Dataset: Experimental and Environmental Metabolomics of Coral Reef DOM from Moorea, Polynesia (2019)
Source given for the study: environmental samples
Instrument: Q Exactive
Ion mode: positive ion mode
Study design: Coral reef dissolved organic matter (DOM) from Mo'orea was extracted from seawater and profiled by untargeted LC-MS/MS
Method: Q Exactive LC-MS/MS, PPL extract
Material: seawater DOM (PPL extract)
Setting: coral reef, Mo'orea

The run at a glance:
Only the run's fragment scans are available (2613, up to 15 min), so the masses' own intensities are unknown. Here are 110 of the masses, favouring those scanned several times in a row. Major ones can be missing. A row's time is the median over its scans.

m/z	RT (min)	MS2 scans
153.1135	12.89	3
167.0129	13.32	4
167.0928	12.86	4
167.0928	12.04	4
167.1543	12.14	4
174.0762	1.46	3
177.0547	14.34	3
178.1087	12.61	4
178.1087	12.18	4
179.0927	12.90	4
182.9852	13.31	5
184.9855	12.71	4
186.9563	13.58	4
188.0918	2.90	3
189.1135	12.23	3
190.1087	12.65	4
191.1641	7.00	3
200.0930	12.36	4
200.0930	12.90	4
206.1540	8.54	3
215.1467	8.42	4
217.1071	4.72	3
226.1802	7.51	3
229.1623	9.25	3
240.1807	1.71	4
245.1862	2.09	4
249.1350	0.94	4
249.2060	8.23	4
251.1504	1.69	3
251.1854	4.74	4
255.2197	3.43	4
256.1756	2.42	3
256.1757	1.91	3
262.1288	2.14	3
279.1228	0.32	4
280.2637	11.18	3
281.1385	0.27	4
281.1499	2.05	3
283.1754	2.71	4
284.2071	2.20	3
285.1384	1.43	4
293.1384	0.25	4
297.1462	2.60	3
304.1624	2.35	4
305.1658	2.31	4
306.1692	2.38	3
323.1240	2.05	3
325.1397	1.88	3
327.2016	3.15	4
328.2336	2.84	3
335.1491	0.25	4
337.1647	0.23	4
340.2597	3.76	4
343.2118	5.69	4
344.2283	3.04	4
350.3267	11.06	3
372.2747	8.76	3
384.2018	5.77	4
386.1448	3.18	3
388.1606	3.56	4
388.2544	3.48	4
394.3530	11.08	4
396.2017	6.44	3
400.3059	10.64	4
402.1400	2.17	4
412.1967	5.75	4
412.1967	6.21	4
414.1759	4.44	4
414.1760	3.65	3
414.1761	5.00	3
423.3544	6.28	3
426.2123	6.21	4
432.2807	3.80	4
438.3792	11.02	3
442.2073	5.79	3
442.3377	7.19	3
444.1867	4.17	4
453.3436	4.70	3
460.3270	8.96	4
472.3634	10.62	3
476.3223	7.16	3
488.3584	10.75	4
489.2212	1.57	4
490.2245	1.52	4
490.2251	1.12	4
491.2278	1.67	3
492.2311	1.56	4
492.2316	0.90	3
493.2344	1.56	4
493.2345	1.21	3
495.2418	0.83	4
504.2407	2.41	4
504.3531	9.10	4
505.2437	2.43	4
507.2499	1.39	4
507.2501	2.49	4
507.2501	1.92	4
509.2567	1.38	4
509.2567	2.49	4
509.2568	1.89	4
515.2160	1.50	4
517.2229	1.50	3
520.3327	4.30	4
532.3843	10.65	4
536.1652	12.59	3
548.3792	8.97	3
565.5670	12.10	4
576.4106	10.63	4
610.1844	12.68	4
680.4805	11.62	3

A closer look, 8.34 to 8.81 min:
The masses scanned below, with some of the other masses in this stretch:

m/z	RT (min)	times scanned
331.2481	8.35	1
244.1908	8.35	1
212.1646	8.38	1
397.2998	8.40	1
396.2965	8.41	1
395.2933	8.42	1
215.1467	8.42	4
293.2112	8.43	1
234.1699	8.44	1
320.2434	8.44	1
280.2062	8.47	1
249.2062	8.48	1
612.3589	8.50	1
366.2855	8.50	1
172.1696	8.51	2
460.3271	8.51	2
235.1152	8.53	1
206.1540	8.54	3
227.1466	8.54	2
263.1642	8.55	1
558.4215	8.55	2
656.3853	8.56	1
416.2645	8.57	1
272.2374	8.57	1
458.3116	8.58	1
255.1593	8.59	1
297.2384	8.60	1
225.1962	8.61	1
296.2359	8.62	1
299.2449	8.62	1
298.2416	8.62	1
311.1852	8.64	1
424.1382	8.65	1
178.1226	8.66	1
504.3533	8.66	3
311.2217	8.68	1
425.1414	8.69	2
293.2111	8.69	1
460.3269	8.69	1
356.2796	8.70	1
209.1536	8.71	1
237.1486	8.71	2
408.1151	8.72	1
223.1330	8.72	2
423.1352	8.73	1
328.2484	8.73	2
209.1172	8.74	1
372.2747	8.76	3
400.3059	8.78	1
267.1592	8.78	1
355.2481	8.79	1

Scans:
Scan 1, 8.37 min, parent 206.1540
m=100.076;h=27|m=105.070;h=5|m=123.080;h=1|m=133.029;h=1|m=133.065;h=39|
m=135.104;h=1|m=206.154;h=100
Assigned ions: 133.065 C9H9O+, 105.070 C8H9+, 100.076 C5H10NO+. Ion formula C13H20NO+; adduct and structure open. Estimated probability 1.00. Class: Benzene and substituted derivatives.

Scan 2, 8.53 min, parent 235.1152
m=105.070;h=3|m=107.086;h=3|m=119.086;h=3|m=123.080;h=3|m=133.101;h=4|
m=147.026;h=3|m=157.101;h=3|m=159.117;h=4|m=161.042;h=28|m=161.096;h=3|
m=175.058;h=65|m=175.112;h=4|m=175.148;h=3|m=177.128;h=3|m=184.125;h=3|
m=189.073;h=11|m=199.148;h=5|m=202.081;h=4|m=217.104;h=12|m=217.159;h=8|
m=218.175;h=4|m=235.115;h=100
Assigned product ions: 175.058 C11H11S+, 161.042 C10H9S+. Ion formula C14H19OS+; adduct and structure open. Estimated probability 0.93.

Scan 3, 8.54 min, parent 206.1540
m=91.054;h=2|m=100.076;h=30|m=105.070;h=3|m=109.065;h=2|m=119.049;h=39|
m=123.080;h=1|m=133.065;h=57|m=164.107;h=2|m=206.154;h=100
Assigned product ions: 133.065 C9H9O+, 119.049 C8H7O+, 100.076 C5H10NO+. C13H20NO+; most likely C13H19NO as [M+H]+. No structure assigned. Estimated probability 0.98. Class: Benzene and substituted derivatives.

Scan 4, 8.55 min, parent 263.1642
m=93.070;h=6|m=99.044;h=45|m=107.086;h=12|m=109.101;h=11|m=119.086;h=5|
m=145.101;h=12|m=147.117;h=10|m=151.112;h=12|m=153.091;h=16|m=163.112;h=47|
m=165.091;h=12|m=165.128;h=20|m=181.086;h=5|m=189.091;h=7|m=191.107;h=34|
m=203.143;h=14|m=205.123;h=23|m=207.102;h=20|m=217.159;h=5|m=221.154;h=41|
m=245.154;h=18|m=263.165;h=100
Assigned ions: 221.154 C14H21O2+, 207.102 C12H15O3+, 205.123 C13H17O2+, 191.107 C12H15O2+, 163.112 C11H15O+, 99.044 C5H7O2+. Ion formula C16H23O3+; adduct and structure open. Estimated probability 1.00.

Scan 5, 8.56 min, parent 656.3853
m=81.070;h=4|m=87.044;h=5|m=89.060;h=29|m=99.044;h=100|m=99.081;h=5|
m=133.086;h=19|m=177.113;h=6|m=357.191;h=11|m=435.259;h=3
Fragments: 357.191 C18H29O7+, 133.086 C6H13O3+, 99.044 C5H7O2+, 89.060 C4H9O2+. C30H58NO14+; most likely C30H54O14 as [M+NH4]+. No structure assigned. Estimated probability 0.98. Class: Carboxylic acids and derivatives.

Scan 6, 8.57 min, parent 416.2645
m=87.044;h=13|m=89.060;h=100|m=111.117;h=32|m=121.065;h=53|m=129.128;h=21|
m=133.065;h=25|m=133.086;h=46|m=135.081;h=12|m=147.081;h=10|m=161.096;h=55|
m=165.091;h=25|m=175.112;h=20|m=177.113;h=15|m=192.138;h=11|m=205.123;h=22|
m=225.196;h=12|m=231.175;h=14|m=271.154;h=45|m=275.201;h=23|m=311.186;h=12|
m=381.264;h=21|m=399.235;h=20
Assigned product ions: 161.096 C11H13O+, 133.086 C6H13O3+, 121.065 C8H9O+, 89.060 C4H9O2+. C21H38NO7+; most likely C21H34O7 as [M+NH4]+. No structure assigned. Estimated probability 0.84.

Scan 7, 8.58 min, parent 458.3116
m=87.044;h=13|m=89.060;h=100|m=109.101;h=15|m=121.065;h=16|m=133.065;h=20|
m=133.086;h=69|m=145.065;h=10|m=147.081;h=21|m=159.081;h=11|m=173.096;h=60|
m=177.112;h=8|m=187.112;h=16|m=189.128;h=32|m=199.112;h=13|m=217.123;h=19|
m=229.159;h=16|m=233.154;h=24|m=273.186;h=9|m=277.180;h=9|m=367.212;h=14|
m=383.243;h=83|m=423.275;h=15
Tentative composition C24H44NO7+. This ion alone may not settle the call. Estimated probability 0.67.

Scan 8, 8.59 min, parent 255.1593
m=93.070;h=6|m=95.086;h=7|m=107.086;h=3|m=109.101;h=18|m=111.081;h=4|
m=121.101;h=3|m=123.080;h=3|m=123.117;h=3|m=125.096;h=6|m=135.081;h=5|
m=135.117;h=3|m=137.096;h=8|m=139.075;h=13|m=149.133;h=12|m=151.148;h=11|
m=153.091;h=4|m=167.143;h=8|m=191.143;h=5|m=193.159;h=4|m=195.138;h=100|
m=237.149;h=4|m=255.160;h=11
Fragments: 195.138 C12H19O2+, 167.143 C11H19O+, 151.148 C11H19+, 149.133 C11H17+, 139.075 C8H11O2+, 109.101 C8H13+. Ion formula C14H23O4+; adduct and structure open. Estimated probability 0.99.

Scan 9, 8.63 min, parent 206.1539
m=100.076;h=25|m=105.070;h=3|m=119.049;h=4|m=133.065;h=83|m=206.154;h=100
Peaks explained: 133.065 C9H9O+, 119.049 C8H7O+, 100.076 C5H10NO+. C13H20NO+; most likely C13H19NO as [M+H]+. No structure assigned. Estimated probability 0.99. Class: Benzene and substituted derivatives.

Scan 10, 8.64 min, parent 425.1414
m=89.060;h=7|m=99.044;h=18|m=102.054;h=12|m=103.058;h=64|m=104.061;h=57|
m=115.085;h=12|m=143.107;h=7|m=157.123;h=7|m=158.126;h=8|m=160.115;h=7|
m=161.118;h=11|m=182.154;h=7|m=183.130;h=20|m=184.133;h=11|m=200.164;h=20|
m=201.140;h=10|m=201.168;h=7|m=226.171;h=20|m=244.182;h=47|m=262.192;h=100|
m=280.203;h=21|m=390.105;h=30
Mass differences fit H2O + NH3 to 390.105. Low-mass fragments fit 99.044 C5H7O2+, 89.060 C4H9O2+. No confident formula. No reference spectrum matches.

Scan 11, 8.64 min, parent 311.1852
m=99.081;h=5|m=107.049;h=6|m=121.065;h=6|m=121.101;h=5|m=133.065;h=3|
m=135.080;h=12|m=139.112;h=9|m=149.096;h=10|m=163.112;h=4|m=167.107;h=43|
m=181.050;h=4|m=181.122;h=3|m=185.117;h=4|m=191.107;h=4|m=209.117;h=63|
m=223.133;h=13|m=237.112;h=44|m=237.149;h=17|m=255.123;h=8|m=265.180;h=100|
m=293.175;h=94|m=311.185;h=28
Fragments: 293.175 C17H25O4+, 265.180 C16H25O3+, 237.149 C14H21O3+, 237.112 C13H17O4+, 209.117 C12H17O3+, 167.107 C10H15O2+. Ion formula C17H27O5+; adduct and structure open. Estimated probability 0.94.

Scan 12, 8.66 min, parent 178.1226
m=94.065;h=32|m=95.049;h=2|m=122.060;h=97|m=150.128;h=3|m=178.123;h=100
Peaks explained: 122.060 C7H8NO+, 94.065 C6H8N+. C11H16NO+; most likely C11H15NO as [M+H]+. No structure assigned. Estimated probability 0.99. Class: Benzene and substituted derivatives.

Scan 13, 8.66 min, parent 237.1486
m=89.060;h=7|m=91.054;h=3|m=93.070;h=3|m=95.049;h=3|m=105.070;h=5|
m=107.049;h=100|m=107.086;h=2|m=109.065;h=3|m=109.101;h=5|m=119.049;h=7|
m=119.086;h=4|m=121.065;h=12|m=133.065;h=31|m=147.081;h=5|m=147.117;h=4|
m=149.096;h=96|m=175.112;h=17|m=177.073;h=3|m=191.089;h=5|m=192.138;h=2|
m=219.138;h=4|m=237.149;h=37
Peaks explained: 175.112 C12H15O+, 149.096 C10H13O+, 133.065 C9H9O+, 107.049 C7H7O+. Ion formula C14H21O3+; adduct and structure open. Estimated probability 1.00.

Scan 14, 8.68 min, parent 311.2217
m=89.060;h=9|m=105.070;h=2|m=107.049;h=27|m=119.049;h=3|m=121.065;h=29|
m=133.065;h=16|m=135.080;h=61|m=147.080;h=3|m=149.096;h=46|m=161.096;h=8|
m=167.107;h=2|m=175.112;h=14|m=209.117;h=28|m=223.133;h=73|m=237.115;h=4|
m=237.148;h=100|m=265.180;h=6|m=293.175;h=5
Fragment formulas: 237.148 C14H21O3+, 223.133 C13H19O3+. C18H31O4+; most likely C18H30O4 as [M+H]+. No structure assigned. Estimated probability 0.97. Class: Benzene and substituted derivatives.

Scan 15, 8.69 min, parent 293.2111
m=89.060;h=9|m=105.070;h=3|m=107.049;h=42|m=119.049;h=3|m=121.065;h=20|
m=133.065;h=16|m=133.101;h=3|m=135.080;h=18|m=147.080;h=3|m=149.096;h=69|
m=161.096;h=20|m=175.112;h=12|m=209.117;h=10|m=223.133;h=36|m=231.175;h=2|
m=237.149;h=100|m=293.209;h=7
Comes out with scan 14, and the two masses fit one molecule, C18H30O4, as [M+H]+ there and [M+H-H2O]+ here. That would make the ion C18H29O3+.

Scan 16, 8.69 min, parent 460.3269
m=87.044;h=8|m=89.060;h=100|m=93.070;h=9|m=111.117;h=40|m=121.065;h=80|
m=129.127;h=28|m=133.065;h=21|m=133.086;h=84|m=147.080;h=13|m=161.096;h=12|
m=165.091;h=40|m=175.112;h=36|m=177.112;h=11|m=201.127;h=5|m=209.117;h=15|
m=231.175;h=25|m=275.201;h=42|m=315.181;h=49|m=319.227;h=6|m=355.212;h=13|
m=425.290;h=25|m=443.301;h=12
Fragments: 315.181 C16H27O6+, 121.065 C8H9O+, 111.117 C8H15+. C24H46NO7+; most likely C24H42O7 as [M+NH4]+. No structure assigned. Estimated probability 1.00. Class: Benzene and substituted derivatives.

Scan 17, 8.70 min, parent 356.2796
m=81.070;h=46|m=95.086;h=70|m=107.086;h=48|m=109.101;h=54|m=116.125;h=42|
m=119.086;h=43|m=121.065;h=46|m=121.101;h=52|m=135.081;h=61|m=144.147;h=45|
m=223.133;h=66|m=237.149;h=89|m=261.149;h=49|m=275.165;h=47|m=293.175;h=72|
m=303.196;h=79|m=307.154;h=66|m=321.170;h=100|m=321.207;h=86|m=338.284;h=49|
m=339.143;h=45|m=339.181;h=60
Assigned product ions: 135.081 C9H11O+, 121.101 C9H13+, 109.101 C8H13+, 107.086 C8H11+, 95.086 C7H11+, 81.070 C6H9+. Tentative composition C20H38NO4+.

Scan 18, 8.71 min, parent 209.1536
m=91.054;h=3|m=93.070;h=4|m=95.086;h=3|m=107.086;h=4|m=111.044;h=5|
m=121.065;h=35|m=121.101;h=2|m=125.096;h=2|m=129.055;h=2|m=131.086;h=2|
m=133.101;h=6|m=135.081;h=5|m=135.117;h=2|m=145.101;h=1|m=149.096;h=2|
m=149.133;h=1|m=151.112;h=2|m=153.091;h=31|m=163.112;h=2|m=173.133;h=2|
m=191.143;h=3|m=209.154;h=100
Assigned product ions: 153.091 C9H13O2+, 133.101 C10H13+, 121.065 C8H9O+. Ion formula C13H21O2+; adduct and structure open. Estimated probability 1.00.

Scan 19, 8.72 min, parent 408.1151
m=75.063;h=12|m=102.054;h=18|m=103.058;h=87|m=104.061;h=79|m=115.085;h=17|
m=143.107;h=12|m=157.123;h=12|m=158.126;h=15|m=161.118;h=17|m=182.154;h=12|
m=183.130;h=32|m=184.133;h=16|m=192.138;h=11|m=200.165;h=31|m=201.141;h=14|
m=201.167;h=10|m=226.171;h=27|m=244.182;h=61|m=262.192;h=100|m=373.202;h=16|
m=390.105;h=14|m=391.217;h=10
Mass differences fit H2O to 390.105. No confident formula. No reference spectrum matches.

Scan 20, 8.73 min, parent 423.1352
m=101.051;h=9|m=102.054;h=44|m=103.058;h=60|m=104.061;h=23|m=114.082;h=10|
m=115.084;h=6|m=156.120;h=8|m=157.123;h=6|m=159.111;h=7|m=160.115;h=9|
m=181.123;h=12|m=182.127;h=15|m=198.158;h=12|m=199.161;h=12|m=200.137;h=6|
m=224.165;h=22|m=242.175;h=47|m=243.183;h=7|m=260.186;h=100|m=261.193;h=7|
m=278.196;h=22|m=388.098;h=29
Mass differences fit H2O + NH3 to 388.098. Low-mass fragments fit 157.123 C9H17O2+. No confident formula. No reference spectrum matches.

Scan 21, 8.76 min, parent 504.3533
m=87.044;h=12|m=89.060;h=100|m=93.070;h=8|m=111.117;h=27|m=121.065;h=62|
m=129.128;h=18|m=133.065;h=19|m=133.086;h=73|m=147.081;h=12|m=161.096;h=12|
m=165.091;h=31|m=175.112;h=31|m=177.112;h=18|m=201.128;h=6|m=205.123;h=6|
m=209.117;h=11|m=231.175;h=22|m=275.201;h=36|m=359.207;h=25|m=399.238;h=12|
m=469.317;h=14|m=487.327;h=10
Assigned ions: 275.201 C18H27O2+, 175.112 C12H15O+, 165.091 C10H13O2+, 133.086 C6H13O3+, 121.065 C8H9O+, 89.060 C4H9O2+. C26H50NO8+; most likely C26H46O8 as [M+NH4]+. No structure assigned. Estimated probability 1.00.

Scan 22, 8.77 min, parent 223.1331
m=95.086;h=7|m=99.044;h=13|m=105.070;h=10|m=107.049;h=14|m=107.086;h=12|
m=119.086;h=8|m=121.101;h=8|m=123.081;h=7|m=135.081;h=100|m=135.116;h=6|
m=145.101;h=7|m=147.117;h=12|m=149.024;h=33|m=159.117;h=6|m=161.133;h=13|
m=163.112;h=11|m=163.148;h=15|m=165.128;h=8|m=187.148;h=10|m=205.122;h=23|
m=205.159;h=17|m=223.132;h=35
Fragments: 205.122 C13H17O2+, 135.081 C9H11O+, 107.049 C7H7O+. Ion formula C13H19O3+; adduct and structure open. Possibly formed in the source. Estimated probability 1.00.

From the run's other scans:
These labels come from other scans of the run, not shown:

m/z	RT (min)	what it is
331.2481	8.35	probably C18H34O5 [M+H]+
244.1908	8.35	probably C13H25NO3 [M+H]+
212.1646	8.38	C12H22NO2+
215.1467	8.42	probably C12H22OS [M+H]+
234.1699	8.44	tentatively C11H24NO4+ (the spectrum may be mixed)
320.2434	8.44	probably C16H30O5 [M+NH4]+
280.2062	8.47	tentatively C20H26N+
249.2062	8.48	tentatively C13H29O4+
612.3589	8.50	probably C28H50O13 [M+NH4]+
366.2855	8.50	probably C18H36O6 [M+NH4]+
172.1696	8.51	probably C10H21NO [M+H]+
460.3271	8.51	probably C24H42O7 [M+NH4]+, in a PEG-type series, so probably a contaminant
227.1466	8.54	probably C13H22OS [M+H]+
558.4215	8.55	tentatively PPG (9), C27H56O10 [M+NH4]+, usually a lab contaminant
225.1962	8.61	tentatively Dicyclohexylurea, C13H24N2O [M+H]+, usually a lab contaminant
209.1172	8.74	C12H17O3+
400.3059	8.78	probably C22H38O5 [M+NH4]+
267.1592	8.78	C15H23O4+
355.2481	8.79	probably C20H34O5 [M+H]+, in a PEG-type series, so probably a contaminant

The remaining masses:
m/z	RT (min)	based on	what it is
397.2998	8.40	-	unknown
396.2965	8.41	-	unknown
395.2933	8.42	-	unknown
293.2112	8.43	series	probably a PEG-type polymer or detergent, one of a series with steps of C2H4O
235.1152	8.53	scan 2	C14H19OS+
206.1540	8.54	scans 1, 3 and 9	probably C13H19NO [M+H]+
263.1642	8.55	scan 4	C16H23O3+
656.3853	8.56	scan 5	probably C30H54O14 [M+NH4]+
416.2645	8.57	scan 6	probably C21H34O7 [M+NH4]+
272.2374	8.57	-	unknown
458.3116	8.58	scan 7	tentatively C24H44NO7+
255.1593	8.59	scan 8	C14H23O4+
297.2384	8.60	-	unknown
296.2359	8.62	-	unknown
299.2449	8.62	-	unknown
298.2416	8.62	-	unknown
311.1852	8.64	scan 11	C17H27O5+
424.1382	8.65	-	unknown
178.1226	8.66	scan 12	probably C11H15NO [M+H]+
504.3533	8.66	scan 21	probably C26H46O8 [M+NH4]+, in a PEG-type series, so probably a contaminant
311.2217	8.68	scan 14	probably C18H30O4 [M+H]+, in a PEG-type series, so probably a contaminant
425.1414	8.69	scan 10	unknown
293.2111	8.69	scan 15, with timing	probably [M+H-H2O]+ of the molecule that gives 311.2217 (C18H30O4), in a PEG-type series, so probably a contaminant
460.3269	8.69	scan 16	probably C24H42O7 [M+NH4]+, in a PEG-type series, so probably a contaminant
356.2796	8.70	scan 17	tentatively C20H38NO4+
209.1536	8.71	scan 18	C13H21O2+
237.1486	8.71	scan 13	C14H21O3+, in a PEG-type series, so probably a contaminant
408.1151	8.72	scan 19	unknown
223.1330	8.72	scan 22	C13H19O3+
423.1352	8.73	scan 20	unknown
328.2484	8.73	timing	probably [M+NH4]+ of the molecule that gives 311.2217 (C18H30O4), in a PEG-type series, so probably a contaminant
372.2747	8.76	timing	probably [M+NH4]+ of the molecule that gives 355.2481 (C20H34O5), in a PEG-type series, so probably a contaminant

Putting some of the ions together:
- At 8.68 min, 3 masses probably come from one molecule, C18H30O4, in a PEG-type series, so probably a contaminant: 311.2217 [M+H]+, 328.2484 [M+NH4]+ and 293.2111 [M+H-H2O]+.
- At 8.79 min, 2 masses probably come from one molecule, C20H34O5, in a PEG-type series, so probably a contaminant: 355.2481 [M+H]+ and 372.2747 [M+NH4]+.